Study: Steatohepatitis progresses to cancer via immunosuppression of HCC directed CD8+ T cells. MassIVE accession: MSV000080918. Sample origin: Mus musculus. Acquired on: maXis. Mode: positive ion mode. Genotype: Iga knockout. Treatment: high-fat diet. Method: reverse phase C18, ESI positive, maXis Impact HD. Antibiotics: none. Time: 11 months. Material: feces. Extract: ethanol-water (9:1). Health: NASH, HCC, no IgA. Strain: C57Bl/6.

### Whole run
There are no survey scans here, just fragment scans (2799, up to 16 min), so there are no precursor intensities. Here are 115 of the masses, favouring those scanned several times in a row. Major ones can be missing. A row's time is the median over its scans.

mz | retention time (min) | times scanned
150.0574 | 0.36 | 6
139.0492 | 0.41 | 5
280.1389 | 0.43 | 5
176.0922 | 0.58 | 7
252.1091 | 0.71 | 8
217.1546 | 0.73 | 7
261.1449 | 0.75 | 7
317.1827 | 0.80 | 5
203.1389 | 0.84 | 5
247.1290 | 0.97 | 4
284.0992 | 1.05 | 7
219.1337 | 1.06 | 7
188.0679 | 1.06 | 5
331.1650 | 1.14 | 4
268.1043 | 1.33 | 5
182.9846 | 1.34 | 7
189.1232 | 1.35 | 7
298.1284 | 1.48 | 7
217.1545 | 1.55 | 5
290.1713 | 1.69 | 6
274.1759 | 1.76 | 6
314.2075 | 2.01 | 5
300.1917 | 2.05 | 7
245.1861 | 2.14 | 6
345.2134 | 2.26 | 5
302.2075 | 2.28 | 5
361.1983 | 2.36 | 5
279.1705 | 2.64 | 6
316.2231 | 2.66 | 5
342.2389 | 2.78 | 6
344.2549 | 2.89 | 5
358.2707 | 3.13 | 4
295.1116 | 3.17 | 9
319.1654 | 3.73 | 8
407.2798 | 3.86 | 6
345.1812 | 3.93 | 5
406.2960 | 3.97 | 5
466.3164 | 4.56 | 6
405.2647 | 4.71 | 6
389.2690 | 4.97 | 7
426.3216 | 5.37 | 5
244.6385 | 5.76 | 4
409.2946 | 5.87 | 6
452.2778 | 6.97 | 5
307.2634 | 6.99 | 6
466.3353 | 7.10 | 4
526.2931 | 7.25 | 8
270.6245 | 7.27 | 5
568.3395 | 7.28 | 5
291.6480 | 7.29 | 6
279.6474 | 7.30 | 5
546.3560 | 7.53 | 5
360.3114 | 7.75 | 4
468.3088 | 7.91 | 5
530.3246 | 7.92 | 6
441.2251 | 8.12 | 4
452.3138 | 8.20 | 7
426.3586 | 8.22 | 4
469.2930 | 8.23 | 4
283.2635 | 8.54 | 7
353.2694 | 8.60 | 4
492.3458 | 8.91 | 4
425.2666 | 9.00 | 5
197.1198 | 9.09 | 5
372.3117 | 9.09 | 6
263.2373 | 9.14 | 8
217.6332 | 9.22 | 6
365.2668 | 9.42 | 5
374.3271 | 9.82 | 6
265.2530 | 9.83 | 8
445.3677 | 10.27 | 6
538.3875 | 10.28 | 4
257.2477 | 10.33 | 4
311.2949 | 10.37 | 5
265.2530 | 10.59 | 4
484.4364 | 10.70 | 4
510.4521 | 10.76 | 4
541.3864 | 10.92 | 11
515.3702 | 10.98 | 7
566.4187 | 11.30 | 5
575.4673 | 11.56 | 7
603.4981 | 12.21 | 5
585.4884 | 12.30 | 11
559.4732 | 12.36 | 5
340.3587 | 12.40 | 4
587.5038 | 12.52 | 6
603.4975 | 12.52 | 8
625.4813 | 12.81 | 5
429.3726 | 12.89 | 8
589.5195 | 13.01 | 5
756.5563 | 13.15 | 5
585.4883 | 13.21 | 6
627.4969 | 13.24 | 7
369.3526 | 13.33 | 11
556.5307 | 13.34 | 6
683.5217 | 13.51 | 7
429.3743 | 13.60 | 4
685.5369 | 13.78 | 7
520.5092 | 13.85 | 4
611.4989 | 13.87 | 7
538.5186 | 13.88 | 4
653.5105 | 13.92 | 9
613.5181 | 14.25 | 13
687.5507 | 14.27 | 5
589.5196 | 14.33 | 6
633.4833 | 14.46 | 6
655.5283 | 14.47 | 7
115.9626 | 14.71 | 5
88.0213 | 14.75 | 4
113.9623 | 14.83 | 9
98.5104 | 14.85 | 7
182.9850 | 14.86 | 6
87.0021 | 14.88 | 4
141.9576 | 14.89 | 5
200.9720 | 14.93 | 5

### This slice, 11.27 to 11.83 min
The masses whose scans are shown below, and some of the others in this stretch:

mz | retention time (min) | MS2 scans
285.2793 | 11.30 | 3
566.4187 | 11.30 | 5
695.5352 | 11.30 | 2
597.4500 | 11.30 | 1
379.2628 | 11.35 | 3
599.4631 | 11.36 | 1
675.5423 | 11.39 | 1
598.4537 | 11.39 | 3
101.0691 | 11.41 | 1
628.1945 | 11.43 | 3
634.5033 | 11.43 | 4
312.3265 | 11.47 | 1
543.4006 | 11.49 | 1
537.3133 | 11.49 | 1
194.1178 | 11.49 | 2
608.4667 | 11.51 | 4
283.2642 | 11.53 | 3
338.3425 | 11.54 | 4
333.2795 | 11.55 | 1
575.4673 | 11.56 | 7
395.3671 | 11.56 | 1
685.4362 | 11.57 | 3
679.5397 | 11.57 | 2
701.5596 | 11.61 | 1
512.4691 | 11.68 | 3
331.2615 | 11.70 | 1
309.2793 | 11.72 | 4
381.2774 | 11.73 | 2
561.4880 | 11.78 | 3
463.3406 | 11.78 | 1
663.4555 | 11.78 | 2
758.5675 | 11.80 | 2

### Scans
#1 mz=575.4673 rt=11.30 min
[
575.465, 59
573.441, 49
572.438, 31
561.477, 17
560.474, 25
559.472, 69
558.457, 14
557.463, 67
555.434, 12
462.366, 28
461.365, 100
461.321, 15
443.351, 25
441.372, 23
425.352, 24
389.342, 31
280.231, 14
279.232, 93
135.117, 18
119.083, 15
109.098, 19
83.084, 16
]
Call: Tentative composition C36H63O5+.

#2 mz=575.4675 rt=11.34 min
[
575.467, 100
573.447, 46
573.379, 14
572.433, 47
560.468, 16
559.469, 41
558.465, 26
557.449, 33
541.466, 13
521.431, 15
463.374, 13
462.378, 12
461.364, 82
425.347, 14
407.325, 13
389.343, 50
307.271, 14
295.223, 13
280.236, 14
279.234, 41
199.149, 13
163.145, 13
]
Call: Tentative composition C36H63O5+. This scan alone may not settle the call.

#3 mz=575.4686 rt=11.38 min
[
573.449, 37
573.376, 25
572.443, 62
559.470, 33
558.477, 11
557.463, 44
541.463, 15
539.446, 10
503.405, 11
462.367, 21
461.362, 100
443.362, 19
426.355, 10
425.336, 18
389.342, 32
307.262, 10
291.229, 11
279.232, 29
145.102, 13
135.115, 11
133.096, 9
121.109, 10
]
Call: By mass alone: 133.096 C5H13N2O2+.

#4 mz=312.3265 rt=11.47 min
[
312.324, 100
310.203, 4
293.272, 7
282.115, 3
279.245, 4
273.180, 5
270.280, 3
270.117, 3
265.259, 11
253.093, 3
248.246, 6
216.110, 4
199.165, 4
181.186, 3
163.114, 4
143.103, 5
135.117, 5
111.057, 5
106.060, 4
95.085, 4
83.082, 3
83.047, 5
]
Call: Tentative composition C20H42NO+. This scan alone may not settle the call.

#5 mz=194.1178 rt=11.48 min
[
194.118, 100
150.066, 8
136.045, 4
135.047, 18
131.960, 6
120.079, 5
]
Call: Tentative composition C11H16NO2+.

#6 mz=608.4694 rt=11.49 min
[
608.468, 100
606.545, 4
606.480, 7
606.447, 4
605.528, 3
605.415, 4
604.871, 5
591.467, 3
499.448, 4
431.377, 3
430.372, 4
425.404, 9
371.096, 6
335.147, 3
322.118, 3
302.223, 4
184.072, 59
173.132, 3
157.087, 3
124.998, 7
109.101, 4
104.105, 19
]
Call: By mass alone: 173.132 C13H17+, 109.101 C8H13+.

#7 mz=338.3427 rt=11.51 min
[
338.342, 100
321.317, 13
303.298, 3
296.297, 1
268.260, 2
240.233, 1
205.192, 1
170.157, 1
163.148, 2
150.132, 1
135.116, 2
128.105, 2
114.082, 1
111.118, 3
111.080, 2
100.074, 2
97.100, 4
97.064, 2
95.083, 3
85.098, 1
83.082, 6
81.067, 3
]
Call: Composition C22H44NO+; not identified further.

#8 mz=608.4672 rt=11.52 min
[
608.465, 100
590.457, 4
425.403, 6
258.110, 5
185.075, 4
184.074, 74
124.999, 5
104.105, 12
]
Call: Composition C32H67NO7P+; not identified further. This scan alone may not settle the call.

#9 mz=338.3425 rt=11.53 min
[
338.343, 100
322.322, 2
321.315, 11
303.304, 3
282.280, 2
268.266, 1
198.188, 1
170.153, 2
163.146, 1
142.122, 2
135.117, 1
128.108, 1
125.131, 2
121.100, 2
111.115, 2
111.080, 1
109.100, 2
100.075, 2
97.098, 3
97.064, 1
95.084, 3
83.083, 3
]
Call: Formula candidates: C22H44NO+ 0.73. The first would be C22H43NO as [M+H]+. Neutral losses: NH3 to 321.315, H2O + NH3 to 303.304. By mass alone: 135.117 C10H15+, 111.080 C7H11O+.

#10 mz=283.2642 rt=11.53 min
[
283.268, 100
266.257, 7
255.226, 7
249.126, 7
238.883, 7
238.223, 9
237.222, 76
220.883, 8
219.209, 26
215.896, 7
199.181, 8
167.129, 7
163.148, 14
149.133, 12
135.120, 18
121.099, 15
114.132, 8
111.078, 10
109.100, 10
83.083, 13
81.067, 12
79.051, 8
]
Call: Neutral losses: C2H6O to 237.222.

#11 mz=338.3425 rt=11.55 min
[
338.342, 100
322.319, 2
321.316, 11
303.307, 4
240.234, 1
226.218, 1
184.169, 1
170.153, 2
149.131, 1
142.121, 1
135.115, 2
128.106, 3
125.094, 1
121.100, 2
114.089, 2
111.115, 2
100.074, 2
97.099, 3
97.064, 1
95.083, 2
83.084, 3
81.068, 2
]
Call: Composition C22H44NO+; not identified further.

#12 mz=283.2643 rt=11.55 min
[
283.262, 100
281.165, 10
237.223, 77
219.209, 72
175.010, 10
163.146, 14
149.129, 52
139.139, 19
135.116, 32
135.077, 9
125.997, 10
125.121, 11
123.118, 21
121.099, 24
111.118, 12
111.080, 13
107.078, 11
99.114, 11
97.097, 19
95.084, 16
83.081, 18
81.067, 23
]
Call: Tentative composition C18H35O2+. May be an in-source fragment.

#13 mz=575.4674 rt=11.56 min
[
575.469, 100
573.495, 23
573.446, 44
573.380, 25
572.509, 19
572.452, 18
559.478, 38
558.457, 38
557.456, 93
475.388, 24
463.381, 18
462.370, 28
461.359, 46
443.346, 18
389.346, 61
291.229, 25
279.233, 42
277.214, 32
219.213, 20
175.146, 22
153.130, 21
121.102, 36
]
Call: Neutral losses: H2O to 557.456.

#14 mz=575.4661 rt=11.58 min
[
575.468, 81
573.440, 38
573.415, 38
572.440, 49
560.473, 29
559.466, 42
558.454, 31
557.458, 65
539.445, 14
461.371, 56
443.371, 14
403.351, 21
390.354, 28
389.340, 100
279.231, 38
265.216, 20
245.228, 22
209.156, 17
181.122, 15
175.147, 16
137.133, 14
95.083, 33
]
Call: Tentative composition C36H63O5+.

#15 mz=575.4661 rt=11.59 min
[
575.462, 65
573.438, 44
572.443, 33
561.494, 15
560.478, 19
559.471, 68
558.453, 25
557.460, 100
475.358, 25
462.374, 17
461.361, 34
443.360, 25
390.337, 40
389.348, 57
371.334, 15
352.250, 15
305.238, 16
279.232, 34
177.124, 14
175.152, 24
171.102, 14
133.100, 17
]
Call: Tentative composition C36H63O5+.

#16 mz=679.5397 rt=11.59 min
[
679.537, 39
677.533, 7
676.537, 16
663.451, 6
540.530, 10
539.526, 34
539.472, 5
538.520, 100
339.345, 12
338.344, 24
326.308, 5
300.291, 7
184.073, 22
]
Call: Composition C36H76N2O7P+; not identified further. Estimated probability 0.92. Class: Organic phosphoric acids and derivatives. This scan alone may not settle the call.

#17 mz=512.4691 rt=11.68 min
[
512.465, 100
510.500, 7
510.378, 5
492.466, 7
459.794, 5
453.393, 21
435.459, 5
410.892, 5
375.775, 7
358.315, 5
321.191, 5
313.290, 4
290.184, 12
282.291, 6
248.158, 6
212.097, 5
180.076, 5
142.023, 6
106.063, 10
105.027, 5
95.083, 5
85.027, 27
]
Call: Tentative composition C31H62NO4+. This scan alone may not settle the call.

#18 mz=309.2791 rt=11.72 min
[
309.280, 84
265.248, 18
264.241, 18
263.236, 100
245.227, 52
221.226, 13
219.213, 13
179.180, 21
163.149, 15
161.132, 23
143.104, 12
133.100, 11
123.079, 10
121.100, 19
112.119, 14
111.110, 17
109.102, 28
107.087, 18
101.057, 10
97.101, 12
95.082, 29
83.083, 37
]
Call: Neutral losses: C2H6O to 263.236. By mass alone: 121.100 C9H13+, 97.101 C7H13+.

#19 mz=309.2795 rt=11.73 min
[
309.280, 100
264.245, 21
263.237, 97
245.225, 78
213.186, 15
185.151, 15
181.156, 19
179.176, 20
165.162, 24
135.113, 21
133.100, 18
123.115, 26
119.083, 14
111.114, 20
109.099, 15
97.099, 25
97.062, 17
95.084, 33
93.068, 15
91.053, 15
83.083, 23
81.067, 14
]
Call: Neutral losses: C2H6O to 263.237. By mass alone: 91.053 C7H7+.

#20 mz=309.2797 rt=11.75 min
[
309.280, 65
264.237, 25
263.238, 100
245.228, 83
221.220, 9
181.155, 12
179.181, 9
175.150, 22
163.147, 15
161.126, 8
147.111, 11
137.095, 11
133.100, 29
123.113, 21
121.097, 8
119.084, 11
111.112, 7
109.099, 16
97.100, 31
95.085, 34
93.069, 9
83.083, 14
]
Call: Neutral losses: C2H6O to 263.238. By mass alone: 163.147 C12H19+, 95.085 C7H11+.

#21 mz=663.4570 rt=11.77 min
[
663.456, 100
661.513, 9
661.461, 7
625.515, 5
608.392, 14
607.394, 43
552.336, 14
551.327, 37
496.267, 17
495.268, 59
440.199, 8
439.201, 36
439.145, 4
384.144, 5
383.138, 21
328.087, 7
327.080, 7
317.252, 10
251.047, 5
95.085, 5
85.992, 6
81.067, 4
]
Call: Neutral losses: C4H8 to 607.394. By mass alone: 95.085 C7H11+.

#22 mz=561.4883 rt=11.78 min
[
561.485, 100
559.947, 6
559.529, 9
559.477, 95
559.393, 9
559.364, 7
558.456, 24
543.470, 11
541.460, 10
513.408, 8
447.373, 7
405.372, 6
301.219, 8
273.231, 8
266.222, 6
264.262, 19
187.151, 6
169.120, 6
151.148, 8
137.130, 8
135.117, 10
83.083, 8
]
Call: Tentative composition C36H65O4+.

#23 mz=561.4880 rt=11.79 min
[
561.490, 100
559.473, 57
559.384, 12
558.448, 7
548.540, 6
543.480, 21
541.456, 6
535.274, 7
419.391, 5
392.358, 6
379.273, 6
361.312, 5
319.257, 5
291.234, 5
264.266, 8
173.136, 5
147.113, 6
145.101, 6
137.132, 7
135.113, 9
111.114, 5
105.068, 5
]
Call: By mass alone: 145.101 C11H13+, 137.132 C10H17+.

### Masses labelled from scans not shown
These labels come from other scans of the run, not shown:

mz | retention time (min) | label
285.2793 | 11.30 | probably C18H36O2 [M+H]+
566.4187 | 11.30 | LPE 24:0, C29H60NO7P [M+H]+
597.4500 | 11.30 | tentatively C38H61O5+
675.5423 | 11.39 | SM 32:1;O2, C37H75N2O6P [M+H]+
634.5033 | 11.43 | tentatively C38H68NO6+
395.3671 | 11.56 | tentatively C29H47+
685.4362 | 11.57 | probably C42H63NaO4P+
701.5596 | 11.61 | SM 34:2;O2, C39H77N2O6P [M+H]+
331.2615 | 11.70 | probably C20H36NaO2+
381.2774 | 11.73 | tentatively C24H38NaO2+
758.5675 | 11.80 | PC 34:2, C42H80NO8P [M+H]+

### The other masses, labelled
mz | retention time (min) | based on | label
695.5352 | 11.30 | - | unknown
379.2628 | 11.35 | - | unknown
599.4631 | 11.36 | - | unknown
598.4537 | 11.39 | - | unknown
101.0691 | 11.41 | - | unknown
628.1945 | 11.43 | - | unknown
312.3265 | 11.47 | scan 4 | tentatively C20H42NO+
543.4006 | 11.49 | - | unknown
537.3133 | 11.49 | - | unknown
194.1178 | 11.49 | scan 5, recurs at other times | tentatively C11H16NO2+ (perhaps background, or a peak's tail)
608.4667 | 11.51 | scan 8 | probably C32H67NO7P+
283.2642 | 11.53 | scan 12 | tentatively C18H35O2+
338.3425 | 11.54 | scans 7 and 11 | probably C22H44NO+
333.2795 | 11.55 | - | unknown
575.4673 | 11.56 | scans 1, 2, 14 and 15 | tentatively C36H63O5+
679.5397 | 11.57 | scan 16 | probably C36H76N2O7P+
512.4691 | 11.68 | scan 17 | tentatively C31H62NO4+
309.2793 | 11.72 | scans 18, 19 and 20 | unknown
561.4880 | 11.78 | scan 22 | tentatively C36H65O4+
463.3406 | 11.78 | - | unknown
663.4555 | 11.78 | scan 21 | unknown